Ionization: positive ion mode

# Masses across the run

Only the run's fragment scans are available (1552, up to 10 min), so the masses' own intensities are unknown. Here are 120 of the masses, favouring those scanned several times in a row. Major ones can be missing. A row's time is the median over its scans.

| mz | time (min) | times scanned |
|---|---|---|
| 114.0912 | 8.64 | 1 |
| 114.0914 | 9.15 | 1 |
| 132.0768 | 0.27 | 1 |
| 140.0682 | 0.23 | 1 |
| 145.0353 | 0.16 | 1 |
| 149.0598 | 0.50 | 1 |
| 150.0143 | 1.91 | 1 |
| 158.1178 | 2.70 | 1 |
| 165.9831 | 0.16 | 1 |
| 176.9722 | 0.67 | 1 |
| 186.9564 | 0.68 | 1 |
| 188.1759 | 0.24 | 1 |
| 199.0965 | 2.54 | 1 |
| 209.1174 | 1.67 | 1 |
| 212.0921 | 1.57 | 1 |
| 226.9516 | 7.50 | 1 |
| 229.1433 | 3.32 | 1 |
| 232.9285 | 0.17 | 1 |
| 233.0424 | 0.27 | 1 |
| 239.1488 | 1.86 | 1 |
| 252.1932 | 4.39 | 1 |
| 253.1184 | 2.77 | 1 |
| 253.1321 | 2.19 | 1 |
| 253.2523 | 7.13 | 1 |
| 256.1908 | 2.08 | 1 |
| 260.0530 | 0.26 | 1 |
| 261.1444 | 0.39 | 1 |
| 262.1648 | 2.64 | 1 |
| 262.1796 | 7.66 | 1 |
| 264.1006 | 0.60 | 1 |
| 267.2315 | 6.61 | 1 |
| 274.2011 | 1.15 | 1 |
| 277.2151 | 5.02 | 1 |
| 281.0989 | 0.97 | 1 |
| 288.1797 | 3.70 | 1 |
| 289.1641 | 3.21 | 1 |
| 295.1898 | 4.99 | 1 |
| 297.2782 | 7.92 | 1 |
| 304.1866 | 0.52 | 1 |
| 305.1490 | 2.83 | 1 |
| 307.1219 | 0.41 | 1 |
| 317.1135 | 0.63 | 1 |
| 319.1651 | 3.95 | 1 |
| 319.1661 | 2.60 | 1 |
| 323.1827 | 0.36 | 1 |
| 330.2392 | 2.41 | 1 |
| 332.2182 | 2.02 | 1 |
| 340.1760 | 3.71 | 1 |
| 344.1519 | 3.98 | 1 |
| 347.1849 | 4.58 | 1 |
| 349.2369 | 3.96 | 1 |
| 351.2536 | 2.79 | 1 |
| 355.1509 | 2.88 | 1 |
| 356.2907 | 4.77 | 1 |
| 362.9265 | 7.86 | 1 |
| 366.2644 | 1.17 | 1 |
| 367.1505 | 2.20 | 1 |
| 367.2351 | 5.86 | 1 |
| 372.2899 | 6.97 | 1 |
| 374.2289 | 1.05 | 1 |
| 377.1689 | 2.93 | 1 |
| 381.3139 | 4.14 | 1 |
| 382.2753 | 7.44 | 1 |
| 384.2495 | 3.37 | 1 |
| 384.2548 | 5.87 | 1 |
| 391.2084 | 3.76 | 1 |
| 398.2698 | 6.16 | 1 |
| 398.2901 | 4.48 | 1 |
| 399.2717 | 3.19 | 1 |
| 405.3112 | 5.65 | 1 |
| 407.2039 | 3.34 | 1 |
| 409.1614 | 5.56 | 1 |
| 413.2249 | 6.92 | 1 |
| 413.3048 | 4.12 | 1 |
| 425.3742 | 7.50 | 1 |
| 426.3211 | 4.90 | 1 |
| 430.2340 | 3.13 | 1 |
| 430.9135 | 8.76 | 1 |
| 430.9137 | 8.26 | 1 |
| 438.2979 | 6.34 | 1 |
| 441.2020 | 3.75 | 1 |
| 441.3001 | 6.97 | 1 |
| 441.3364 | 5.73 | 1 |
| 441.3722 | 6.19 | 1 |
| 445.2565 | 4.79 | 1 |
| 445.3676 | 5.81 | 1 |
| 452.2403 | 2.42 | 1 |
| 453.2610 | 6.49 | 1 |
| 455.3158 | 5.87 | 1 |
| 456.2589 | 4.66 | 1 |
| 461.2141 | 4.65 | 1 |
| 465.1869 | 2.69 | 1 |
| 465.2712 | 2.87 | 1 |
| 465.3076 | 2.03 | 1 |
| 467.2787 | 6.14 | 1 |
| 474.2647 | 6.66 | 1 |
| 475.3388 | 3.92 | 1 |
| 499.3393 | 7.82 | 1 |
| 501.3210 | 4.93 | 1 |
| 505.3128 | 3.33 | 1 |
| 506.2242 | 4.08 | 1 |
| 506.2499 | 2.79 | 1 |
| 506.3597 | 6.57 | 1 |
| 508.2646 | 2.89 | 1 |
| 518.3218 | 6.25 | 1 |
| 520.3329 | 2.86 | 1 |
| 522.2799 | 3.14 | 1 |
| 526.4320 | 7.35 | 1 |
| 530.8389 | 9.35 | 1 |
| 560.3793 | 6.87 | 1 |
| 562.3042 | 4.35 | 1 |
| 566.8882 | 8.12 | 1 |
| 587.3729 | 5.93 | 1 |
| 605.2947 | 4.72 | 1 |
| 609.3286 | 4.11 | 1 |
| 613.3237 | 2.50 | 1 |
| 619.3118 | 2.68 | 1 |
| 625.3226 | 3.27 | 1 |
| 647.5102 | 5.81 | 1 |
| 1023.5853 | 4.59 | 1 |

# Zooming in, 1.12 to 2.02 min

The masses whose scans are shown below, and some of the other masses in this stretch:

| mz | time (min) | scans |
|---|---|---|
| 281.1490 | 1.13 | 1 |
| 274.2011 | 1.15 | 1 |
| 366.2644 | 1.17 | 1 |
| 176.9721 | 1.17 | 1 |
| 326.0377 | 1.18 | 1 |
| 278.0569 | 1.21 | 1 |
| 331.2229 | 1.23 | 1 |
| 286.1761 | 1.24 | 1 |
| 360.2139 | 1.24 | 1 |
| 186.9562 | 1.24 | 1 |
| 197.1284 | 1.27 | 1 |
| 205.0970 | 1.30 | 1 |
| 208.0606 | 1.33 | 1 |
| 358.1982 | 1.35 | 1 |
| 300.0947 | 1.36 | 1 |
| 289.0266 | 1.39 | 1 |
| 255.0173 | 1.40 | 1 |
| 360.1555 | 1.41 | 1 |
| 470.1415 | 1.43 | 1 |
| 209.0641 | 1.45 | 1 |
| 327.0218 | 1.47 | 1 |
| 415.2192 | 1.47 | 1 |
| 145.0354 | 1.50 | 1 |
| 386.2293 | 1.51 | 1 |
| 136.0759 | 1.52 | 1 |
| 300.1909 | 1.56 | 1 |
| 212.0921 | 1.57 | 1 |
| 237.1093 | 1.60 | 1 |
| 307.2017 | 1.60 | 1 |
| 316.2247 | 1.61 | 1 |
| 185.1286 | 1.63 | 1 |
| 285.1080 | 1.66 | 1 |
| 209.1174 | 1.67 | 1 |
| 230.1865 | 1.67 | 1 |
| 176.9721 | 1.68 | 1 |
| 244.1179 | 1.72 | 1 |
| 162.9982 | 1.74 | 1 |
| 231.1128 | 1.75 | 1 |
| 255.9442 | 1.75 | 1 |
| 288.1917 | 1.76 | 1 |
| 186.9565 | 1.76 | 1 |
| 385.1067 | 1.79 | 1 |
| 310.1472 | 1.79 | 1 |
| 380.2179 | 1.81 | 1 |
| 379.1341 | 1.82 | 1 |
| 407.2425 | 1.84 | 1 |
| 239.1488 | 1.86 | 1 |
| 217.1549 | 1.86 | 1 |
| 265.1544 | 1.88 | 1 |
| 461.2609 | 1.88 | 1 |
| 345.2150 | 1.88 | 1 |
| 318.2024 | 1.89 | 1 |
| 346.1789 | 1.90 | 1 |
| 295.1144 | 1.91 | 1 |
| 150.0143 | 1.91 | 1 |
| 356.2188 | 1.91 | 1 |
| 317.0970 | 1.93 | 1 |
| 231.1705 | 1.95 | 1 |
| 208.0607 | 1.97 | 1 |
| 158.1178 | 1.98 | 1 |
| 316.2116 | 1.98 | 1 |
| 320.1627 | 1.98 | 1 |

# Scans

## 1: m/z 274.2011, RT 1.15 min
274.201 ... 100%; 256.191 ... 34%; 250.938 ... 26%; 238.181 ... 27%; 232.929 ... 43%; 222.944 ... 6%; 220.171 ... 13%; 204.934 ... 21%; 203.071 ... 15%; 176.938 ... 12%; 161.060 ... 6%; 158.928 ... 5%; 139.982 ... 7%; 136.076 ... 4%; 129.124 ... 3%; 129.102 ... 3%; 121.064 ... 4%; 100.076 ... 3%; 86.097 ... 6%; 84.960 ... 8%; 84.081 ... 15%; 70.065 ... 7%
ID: Ion formula C14H28NO4+; adduct and structure open. A better scan would help confirm this.

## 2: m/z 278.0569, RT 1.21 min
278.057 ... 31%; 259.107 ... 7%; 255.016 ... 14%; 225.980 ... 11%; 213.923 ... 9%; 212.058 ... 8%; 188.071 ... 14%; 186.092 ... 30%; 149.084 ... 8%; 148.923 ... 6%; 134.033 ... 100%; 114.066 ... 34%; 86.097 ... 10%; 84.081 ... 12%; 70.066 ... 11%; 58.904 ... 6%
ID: Ion C10H13N3NaO3S+, likely [M+Na]+ of C10H13N3O3S; structure open.
Structure candidates for C10H13N3O3S [M+Na]+, most likely first:
  C=C1C(O)C(CO)SC1n1ccc(N)nc1=O: 0.16
  C=C1C(S)C(CO)OC1n1ccc(N)nc1=O: 0.03
  not listed: 0.81
Peaks:
  70.066 = C4H8N+
  84.081 = C5H10N+
  114.066 = C4H8N3O+
  134.033 = C4H5N3NaO+
  278.057 = precursor

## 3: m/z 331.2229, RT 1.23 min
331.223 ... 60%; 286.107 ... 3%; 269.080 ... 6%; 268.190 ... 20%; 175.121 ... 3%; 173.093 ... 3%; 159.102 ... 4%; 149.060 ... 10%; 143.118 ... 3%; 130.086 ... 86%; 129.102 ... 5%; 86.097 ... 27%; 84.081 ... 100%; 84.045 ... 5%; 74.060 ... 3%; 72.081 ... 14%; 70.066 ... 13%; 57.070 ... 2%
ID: Ion C16H31N2O5+, likely [M+H]+ of C16H30N2O5; structure open. Class: Carboxylic acids and derivatives.
Structure candidates for C16H30N2O5 [M+H]+, most likely first:
  NC(CCCCNC(=O)CCCCCCCCC(=O)O)C(=O)O (in silico): 0.12
  NCCCCC(NC(=O)CCCCCCCCC(=O)O)C(=O)O (in silico): 0.07
  not listed: 0.81
Peaks:
  70.066 = C4H8N+
  72.081 = C4H10N+
  84.045 = C4H6NO+
  84.081 = C5H10N+
  86.097 = C5H12N+
  129.102 = C6H13N2O+
  130.086 = C6H12NO2+
  149.060 = C9H9O2+
  331.223 = precursor

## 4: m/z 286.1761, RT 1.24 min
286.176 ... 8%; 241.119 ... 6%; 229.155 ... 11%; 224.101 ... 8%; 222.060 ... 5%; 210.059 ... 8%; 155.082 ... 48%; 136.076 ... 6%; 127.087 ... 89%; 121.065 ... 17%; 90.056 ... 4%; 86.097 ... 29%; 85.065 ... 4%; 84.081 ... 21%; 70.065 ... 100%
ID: Ion C13H24N3O4+, likely [M+H]+ of C13H23N3O4; structure open.
Structure candidates for C13H23N3O4 [M+H]+, most likely first:
  Gly-Pro-Ile, CCC(C)C(NC(=O)C1CCCN1C(=O)CN)C(=O)O: 0.15
  Gly-Pro-Leu, CC(C)CC(NC(=O)C1CCCN1C(=O)CN)C(=O)O: 0.10
  not listed: 0.75
Peaks:
  70.065 = C4H8N+
  84.081 = C5H10N+
  85.065 = C5H9O+
  86.097 = C5H12N+
  90.056 = C3H8NO2+
  121.065 = C8H9O+
  127.087 = C6H11N2O+
  136.076 = C8H10NO+
  155.082 = C7H11N2O2+
  229.155 = C11H21N2O3+
  241.119 = C11H17N2O4+
  286.176 = precursor

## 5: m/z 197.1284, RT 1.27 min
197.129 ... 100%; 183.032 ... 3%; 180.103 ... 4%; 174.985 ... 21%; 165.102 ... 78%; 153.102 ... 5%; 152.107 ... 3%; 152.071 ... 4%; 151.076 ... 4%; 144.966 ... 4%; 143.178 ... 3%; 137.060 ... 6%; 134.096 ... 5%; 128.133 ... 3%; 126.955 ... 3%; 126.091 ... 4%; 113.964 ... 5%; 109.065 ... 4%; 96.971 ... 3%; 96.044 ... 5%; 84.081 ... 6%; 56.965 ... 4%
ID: Ion formula C10H17N2O2+; adduct and structure open.
Peaks:
  84.081 = C5H10N+
  96.044 = C5H6NO+
  109.065 = C7H9O+
  126.091 = C7H12NO+
  134.096 = C9H12N+
  137.060 = C8H9O2+
  151.076 = C9H11O2+
  152.071 = C8H10NO2+
  152.107 = C9H14NO+
  153.102 = C8H13N2O+
  165.102 = C9H13N2O+
  180.103 = C10H14NO2+
  197.129 = precursor

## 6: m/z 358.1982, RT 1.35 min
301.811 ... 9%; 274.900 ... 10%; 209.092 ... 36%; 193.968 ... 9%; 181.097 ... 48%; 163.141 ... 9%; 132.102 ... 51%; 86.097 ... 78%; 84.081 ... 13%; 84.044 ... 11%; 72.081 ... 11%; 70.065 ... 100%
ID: Ion C16H28N3O6+, likely [M+H]+ of C16H27N3O6; structure open.
Structure candidates for C16H27N3O6 [M+H]+, most likely first:
  Glu-Pro-Ile, CCC(C)C(NC(=O)C1CCCN1C(=O)C(N)CCC(=O)O)C(=O)O: 0.15
  Glu-Pro-Leu, CC(C)CC(NC(=O)C1CCCN1C(=O)C(N)CCC(=O)O)C(=O)O: 0.08
  Glu-Ile-Pro, CCC(C)C(NC(=O)C(N)CCC(=O)O)C(=O)N1CCCC1C(=O)O: 0.06
  not listed: 0.71
Peaks:
  70.065 = C4H8N+
  72.081 = C4H10N+
  84.044 = C4H6NO+
  84.081 = C5H10N+
  86.097 = C5H12N+
  132.102 = C6H14NO2+
  181.097 = C9H13N2O2+
  209.092 = C10H13N2O3+

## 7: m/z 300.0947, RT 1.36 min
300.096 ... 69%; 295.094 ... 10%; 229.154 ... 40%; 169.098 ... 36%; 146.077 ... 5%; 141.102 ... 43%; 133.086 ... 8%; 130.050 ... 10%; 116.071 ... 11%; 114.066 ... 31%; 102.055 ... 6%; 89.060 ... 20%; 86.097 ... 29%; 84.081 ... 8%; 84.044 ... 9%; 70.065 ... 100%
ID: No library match. No confident formula. Small ions: 169.098 C8H13N2O2+, 141.102 C7H13N2O+, 133.086 C6H13O3+, 130.050 C5H8NO3+, 116.071 C5H10NO2+, 114.066 C4H8N3O+, 102.055 C4H8NO2+, 89.060 C4H9O2+, 86.097 C5H12N+, 84.081 C5H10N+, 84.044 C4H6NO+, 70.065 C4H8N+.

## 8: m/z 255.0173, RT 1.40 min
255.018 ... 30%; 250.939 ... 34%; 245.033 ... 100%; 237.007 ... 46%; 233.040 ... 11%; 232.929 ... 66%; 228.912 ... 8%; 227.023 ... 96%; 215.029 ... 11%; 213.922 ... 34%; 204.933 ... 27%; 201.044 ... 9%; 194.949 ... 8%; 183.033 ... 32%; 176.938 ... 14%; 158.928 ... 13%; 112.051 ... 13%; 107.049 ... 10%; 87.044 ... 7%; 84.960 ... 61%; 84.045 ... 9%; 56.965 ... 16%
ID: Likely calcium adduct ion: CaC6H14NO5Cl+.

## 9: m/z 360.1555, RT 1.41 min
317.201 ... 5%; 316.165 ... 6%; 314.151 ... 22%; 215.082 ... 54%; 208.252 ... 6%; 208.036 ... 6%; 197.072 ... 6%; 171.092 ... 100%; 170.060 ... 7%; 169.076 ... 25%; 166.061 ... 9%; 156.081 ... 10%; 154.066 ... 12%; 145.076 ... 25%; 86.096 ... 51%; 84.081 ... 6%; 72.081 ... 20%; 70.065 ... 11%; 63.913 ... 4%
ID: Ion C18H22N3O5+, likely [M+H]+ of C18H21N3O5; structure open.
Structure candidates for C18H21N3O5 [M+H]+, most likely first:
  CC(C)C(NC(=O)C1Cc2c([nH]c3ccccc23)C(C(=O)O)N1)C(=O)O (in silico): 0.10
  not listed: 0.90
Peaks:
  70.065 = C4H8N+
  72.081 = C4H10N+
  84.081 = C5H10N+
  86.096 = C5H12N+
  145.076 = C9H9N2+
  154.066 = C11H8N+
  156.081 = C11H10N+
  166.061 = C7H8N3O2+
  169.076 = C11H9N2+
  170.060 = C11H8NO+
  171.092 = C11H11N2+
  197.072 = C12H9N2O+
  215.082 = C12H11N2O2+
  314.151 = C17H20N3O3+
  316.165 = C17H22N3O3+

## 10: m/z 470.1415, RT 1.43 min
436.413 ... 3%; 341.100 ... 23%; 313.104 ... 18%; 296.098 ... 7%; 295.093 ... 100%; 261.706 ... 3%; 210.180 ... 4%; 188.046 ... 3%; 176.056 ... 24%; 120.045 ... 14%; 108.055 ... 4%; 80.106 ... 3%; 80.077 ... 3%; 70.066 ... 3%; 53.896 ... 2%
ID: Ion C20H20N7O7+, likely [M+H]+ of C20H19N7O7; structure open. Class: Carboxylic acids and derivatives.
Structure candidates for C20H19N7O7 [M+H]+, most likely first:
  N=c1nc(O)c2nc(CN(C=O)c3ccc(C(=O)NC(CCC(=O)O)C(=O)O)cc3)cnc2[nH]1: 0.45
  not listed: 0.55
Peaks:
  120.045 = C7H6NO+
  341.100 = C15H13N6O4+

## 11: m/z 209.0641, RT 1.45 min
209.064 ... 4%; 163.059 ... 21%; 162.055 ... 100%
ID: Ion C10H10NO4+, likely [M+H]+ of C10H9NO4; structure open. The selected precursor is its M+1 isotope peak.

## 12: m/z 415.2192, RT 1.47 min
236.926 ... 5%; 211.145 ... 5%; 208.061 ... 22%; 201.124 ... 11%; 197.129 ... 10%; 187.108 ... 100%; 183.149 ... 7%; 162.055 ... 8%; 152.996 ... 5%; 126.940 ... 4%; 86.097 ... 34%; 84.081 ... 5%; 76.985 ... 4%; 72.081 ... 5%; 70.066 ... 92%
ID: Ion C18H31N4O7+, likely [M+H]+ of C18H30N4O7; structure open.
Peaks:
  70.066 = C4H8N+
  72.081 = C4H10N+
  84.081 = C5H10N+
  86.097 = C5H12N+
  162.055 = C9H8NO2+
  183.149 = C10H19N2O+
  187.108 = C8H15N2O3+
  197.129 = C10H17N2O2+
  201.124 = C9H17N2O3+
  208.061 = C10H10NO4+
  211.145 = C11H19N2O2+

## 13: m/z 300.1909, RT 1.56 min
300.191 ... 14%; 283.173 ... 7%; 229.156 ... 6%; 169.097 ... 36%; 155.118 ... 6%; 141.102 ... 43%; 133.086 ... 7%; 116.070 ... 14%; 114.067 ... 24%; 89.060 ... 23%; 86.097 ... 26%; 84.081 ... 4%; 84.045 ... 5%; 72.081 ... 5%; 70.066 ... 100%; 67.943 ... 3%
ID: Ion C14H26N3O4+, likely [M+H]+ of C14H25N3O4; structure open. Class: Carboxylic acids and derivatives.
Structure candidates for C14H25N3O4 [M+H]+, most likely first:
  Ala-Ile-Pro, CCC(C)C(NC(=O)C(C)N)C(=O)N1CCCC1C(=O)O: 0.20
  Ala-Leu-Pro, CC(C)CC(NC(=O)C(C)N)C(=O)N1CCCC1C(=O)O: 0.07
  not listed: 0.73
Peaks:
  70.066 = C4H8N+
  72.081 = C4H10N+
  84.045 = C4H6NO+
  84.081 = C5H10N+
  86.097 = C5H12N+
  114.067 = C4H8N3O+
  116.070 = C5H10NO2+
  141.102 = C7H13N2O+
  155.118 = C8H15N2O+
  169.097 = C8H13N2O2+
  229.156 = C11H21N2O3+
  300.191 = precursor

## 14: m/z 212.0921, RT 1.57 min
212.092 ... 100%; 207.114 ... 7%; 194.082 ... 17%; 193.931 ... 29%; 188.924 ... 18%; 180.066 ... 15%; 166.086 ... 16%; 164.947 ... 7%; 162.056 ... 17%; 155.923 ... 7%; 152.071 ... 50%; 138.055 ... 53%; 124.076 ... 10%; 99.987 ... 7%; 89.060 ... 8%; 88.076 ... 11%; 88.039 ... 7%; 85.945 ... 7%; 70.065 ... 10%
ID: Ion formula C10H14NO4+; adduct and structure open.
Peaks:
  70.065 = C4H8N+
  88.039 = C3H6NO2+
  88.076 = C4H10NO+
  89.060 = C4H9O2+
  124.076 = C7H10NO+
  138.055 = C7H8NO2+
  152.071 = C8H10NO2+
  162.056 = C9H8NO2+
  166.086 = C9H12NO2+
  180.066 = C9H10NO3+
  194.082 = C10H12NO3+
  212.092 = precursor

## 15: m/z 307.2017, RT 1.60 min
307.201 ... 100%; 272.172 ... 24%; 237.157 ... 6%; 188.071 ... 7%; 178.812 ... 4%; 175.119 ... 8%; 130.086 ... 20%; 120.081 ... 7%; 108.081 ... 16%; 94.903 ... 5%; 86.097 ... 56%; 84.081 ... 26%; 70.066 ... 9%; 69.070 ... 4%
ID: Ion formula C17H27N2O3+; adduct and structure open.
Peaks:
  69.070 = C5H9+
  70.066 = C4H8N+
  84.081 = C5H10N+
  86.097 = C5H12N+
  108.081 = C7H10N+
  120.081 = C8H10N+
  130.086 = C6H12NO2+
  307.201 = precursor

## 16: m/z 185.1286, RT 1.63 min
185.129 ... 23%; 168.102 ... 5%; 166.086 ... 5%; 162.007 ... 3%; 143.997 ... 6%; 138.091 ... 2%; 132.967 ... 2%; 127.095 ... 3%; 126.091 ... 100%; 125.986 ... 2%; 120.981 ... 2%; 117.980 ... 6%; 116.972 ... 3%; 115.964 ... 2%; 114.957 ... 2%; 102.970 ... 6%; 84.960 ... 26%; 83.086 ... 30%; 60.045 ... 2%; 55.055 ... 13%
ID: Tentative composition C9H17N2O2+. May be an in-source fragment.
Peaks:
  55.055 = C4H7+
  83.086 = C6H11+
  126.091 = C7H12NO+
  168.102 = C9H14NO2+
  185.129 = precursor

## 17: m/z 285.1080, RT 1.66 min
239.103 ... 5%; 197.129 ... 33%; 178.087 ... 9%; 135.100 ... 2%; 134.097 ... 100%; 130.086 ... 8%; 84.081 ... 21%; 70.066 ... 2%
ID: Level 4: C12H16N2O6 | [M+H]+.
Peaks:
  84.081 = C5H10N+
  130.086 = C6H12NO2+
  134.097 = C9H12N+
  178.087 = C10H12NO2+
  197.129 = C10H17N2O2+
  239.103 = C11H15N2O4+

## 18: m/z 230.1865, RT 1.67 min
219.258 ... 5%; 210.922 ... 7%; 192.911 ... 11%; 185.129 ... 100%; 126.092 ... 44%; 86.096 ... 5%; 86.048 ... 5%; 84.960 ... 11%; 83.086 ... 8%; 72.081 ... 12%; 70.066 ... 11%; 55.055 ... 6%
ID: Tentative composition C11H24N3O2+.
Peaks:
  55.055 = C4H7+
  70.066 = C4H8N+
  72.081 = C4H10N+
  83.086 = C6H11+
  86.096 = C5H12N+
  126.092 = C7H12NO+
  185.129 = C9H17N2O2+

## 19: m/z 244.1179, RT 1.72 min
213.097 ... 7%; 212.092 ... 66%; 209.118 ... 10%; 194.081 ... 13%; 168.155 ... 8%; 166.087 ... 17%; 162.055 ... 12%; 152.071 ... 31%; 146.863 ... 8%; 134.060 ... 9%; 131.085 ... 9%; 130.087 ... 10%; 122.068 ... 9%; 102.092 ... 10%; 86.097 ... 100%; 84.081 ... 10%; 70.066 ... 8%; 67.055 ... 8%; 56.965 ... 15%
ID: Ion C11H18NO5+, likely [M+H]+ of C11H17NO5; structure open.
Peaks:
  67.055 = C5H7+
  70.066 = C4H8N+
  84.081 = C5H10N+
  86.097 = C5H12N+
  102.092 = C5H12NO+
  130.087 = C6H12NO2+
  131.085 = C10H11+
  134.060 = C8H8NO+
  152.071 = C8H10NO2+
  162.055 = C9H8NO2+
  166.087 = C9H12NO2+
  194.081 = C10H12NO3+
  212.092 = C10H14NO4+

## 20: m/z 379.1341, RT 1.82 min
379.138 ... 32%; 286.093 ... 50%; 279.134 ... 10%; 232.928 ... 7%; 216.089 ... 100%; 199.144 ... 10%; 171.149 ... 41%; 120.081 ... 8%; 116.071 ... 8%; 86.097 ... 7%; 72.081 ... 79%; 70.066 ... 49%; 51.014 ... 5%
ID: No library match. No confident formula. Small ions: 120.081 C8H10N+, 116.071 C5H10NO2+, 86.097 C5H12N+, 72.081 C4H10N+, 70.066 C4H8N+.

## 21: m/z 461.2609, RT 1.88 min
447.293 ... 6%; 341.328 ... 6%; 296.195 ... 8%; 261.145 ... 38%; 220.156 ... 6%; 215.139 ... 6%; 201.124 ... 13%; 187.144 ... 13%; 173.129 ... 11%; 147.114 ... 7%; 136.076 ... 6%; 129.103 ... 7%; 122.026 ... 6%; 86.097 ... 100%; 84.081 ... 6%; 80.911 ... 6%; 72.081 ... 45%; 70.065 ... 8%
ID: Ion C20H37N4O8+, likely [M+H]+ of C20H36N4O8; structure open. Class: Polypeptides.
Structure candidates for C20H36N4O8 [M+H]+, most likely first:
  CC(C)CC(NC(=O)C(NC(=O)C(N)C(C)C)C(C)O)C(=O)NC(CCC(=O)O)C(=O)O (in silico): 0.12
  CCC(C)C(NC(=O)C(NC(=O)C(N)C(C)C)C(C)O)C(=O)NC(CCC(=O)O)C(=O)O (in silico): 0.03
  not listed: 0.85
Peaks:
  70.065 = C4H8N+
  72.081 = C4H10N+
  84.081 = C5H10N+
  86.097 = C5H12N+
  129.103 = C6H13N2O+
  136.076 = C8H10NO+
  147.114 = C6H15N2O2+
  173.129 = C8H17N2O2+
  187.144 = C9H19N2O2+
  201.124 = C9H17N2O3+
  215.139 = C10H19N2O3+
  261.145 = C11H21N2O5+

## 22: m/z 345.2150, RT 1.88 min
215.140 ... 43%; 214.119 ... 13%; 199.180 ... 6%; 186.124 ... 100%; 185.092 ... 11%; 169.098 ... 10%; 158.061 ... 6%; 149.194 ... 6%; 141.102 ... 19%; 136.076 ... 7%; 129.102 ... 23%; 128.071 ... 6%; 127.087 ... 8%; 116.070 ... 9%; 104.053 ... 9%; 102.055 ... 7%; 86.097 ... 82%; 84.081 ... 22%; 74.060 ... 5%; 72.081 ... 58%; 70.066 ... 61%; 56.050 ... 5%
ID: Ion C15H29N4O5+, likely [M+H]+ of C15H28N4O5; structure open.
Peaks:
  56.050 = C3H6N+
  70.066 = C4H8N+
  72.081 = C4H10N+
  74.060 = C3H8NO+
  84.081 = C5H10N+
  86.097 = C5H12N+
  102.055 = C4H8NO2+
  116.070 = C5H10NO2+
  127.087 = C6H11N2O+
  128.071 = C6H10NO2+
  129.102 = C6H13N2O+
  136.076 = C8H10NO+
  141.102 = C7H13N2O+
  158.061 = C10H8NO+
  169.098 = C8H13N2O2+
  185.092 = C8H13N2O3+
  186.124 = C8H16N3O2+
  199.180 = C11H23N2O+
  214.119 = C9H16N3O3+
  215.140 = C10H19N2O3+

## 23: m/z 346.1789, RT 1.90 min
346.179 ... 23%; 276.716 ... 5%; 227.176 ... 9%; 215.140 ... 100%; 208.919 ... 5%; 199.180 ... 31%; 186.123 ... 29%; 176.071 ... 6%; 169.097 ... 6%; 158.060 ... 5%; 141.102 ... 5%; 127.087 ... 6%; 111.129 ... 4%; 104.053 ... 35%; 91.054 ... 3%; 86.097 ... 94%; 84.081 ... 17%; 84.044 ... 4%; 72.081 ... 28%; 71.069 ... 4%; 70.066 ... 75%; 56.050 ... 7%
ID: Ion C15H28N3O4S+, likely [M+H]+ of C15H27N3O4S; structure open.
Structure candidates for C15H27N3O4S [M+H]+, most likely first:
  Met-Pro-Val, CSCCC(N)C(=O)N1CCCC1C(=O)NC(C(=O)O)C(C)C: 0.32
  not listed: 0.68
Peaks:
  56.050 = C3H6N+
  70.066 = C4H8N+
  72.081 = C4H10N+
  84.081 = C5H10N+
  86.097 = C5H12N+
  104.053 = C4H10NS+
  127.087 = C6H11N2O+
  141.102 = C7H13N2O+
  158.060 = C10H8NO+
  169.097 = C8H13N2O2+
  176.071 = C10H10NO2+
  186.123 = C8H16N3O2+
  199.180 = C11H23N2O+
  215.140 = C10H19N2O3+
  227.176 = C12H23N2O2+
  346.179 = precursor

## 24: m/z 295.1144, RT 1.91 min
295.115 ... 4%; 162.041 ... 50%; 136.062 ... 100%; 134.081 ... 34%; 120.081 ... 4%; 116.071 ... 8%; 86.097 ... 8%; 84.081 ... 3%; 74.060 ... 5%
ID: Ion C11H15N6O4+, likely [M+H]+ of C11H14N6O4; structure open.
Structure candidates for C11H14N6O4 [M+H]+, most likely first:
  COC(=O)C(NC(=O)Nc1ncnc2nc[nH]c12)C(C)O (in silico): 0.21
  not listed: 0.79
Peaks:
  74.060 = C3H8NO+
  86.097 = C5H12N+
  116.071 = C5H10NO2+
  134.081 = C5H12NO3+
  136.062 = C5H6N5+
  162.041 = C6H4N5O+
  295.115 = precursor

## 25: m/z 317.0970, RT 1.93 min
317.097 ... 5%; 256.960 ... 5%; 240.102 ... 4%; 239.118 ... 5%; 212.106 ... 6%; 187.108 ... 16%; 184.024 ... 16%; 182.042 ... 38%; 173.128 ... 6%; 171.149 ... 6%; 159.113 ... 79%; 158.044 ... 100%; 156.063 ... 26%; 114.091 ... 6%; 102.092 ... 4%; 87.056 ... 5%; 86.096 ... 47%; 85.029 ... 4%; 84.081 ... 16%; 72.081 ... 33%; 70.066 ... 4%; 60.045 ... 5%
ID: Elutes with scan 24, and together they fit one molecule, C11H14N6O4, as [M+H]+ there and [M+Na]+ here. The ion is then C11H14N6NaO4+.
Peaks:
  60.045 = C2H6NO+
  72.081 = C4H10N+
  84.081 = C5H10N+
  85.029 = C4H5O2+
  86.096 = C5H12N+
  87.056 = C3H7N2O+
  102.092 = C5H12NO+
  114.091 = C6H12NO+
  156.063 = C5H11NNaO3+
  158.044 = C5H5N5Na+
  182.042 = C6H9NNaO4+
  187.108 = C9H14N3Na+•
  317.097 = precursor

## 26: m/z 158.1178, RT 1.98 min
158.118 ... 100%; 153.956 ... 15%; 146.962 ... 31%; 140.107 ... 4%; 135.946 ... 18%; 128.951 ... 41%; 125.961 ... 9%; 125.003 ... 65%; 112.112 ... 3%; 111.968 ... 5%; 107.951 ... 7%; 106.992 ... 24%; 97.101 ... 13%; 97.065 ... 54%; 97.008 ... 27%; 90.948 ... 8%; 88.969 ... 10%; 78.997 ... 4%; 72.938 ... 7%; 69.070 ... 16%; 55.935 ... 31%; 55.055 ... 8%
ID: Ion formula C8H16NO2+; adduct and structure open. Some main peaks are unassigned, so the spectrum may be mixed.

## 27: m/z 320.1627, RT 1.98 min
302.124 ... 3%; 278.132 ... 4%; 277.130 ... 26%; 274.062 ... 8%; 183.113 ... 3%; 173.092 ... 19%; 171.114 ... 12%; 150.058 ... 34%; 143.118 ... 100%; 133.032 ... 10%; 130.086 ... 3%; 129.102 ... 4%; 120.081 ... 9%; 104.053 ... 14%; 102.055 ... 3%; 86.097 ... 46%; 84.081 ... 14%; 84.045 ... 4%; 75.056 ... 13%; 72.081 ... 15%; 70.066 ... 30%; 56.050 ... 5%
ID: Ion C13H26N3O4S+, likely [M+H]+ of C13H25N3O4S; structure open.
Structure candidates for C13H25N3O4S [M+H]+, most likely first:
  Gly-Leu-Met, CSCCC(NC(=O)C(CC(C)C)NC(=O)CN)C(=O)O: 0.21
  Gly-Ile-Met, CCC(C)C(NC(=O)CN)C(=O)NC(CCSC)C(=O)O: 0.04
  not listed: 0.75
Peaks:
  56.050 = C3H6N+
  70.066 = C4H8N+
  72.081 = C4H10N+
  75.056 = C2H7N2O+
  84.081 = C5H10N+
  86.097 = C5H12N+
  104.053 = C4H10NS+
  120.081 = C8H10N+
  133.032 = C5H9O2S+
  143.118 = C7H15N2O+
  150.058 = C5H12NO2S+
  171.114 = C8H15N2O2+
  173.092 = C7H13N2O3+

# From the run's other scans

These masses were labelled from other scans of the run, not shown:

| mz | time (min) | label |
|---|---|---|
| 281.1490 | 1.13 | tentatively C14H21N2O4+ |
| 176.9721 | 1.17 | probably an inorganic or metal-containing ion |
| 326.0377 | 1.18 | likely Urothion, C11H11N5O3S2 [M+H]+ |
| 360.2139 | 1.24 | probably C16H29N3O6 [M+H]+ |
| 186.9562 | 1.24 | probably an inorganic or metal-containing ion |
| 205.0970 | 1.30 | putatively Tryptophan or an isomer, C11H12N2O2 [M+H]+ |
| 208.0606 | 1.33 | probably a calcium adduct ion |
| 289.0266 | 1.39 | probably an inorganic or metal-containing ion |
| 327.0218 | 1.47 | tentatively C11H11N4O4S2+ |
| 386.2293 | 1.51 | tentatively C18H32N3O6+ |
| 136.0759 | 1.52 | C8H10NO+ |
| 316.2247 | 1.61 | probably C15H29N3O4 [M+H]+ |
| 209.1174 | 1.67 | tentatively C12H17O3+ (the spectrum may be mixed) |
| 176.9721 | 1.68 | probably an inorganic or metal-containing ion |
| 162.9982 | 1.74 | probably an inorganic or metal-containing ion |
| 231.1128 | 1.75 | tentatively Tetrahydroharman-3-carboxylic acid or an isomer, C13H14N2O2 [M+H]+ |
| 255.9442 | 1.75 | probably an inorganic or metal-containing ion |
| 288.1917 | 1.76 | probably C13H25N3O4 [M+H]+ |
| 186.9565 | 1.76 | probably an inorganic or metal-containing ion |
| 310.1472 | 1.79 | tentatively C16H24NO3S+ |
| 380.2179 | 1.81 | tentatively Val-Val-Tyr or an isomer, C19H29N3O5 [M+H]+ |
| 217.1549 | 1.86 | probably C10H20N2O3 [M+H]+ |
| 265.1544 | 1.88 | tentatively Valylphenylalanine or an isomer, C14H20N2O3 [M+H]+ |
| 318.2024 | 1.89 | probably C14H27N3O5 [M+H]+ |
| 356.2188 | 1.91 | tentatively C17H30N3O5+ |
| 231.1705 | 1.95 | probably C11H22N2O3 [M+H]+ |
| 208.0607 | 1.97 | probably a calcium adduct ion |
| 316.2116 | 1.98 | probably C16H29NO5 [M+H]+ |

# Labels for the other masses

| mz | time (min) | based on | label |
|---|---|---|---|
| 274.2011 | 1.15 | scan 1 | probably C14H28NO4+ |
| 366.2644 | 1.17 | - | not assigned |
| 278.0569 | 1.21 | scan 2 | probably C10H13N3O3S [M+Na]+ |
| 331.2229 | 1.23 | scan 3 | probably C16H30N2O5 [M+H]+ |
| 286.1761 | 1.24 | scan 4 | probably C13H23N3O4 [M+H]+ |
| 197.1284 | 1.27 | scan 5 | C10H17N2O2+ |
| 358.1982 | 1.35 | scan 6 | probably C16H27N3O6 [M+H]+ |
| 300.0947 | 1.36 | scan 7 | not assigned |
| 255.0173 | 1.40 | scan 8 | probably a calcium adduct ion |
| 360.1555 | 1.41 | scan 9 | probably C18H21N3O5 [M+H]+ |
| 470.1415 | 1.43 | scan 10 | probably C20H19N7O7 [M+H]+ |
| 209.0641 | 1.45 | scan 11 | perhaps an isotope peak of C10H10NO4+ |
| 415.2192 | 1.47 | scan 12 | probably C18H30N4O7 [M+H]+ |
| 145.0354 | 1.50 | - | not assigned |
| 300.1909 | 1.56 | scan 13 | probably C14H25N3O4 [M+H]+ |
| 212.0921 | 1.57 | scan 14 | C10H14NO4+ |
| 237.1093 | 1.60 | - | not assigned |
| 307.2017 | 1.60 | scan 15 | C17H27N2O3+ |
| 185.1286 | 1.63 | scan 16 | tentatively C9H17N2O2+ |
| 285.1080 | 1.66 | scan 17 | probably C12H16N2O6 [M+H]+ |
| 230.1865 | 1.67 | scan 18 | tentatively C11H24N3O2+ |
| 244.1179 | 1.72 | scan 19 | probably C11H17NO5 [M+H]+ |
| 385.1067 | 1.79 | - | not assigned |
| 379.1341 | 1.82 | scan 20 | not assigned |
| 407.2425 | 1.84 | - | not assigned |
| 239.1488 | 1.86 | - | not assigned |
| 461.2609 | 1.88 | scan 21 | probably C20H36N4O8 [M+H]+ |
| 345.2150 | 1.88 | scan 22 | probably C15H28N4O5 [M+H]+ |
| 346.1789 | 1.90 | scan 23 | probably C15H27N3O4S [M+H]+ |
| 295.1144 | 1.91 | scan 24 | probably C11H14N6O4 [M+H]+ |
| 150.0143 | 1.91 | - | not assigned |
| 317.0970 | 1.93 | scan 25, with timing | probably [M+Na]+ of the molecule that gives 295.1144 (C11H14N6O4) |
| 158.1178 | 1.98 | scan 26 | probably C8H16NO2+ (the spectrum may be mixed) |
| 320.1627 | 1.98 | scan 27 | probably C13H25N3O4S [M+H]+ |

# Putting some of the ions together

- At 1.91 min, 2 masses probably come from one molecule, C11H14N6O4: 295.1144 [M+H]+ and 317.0970 [M+Na]+.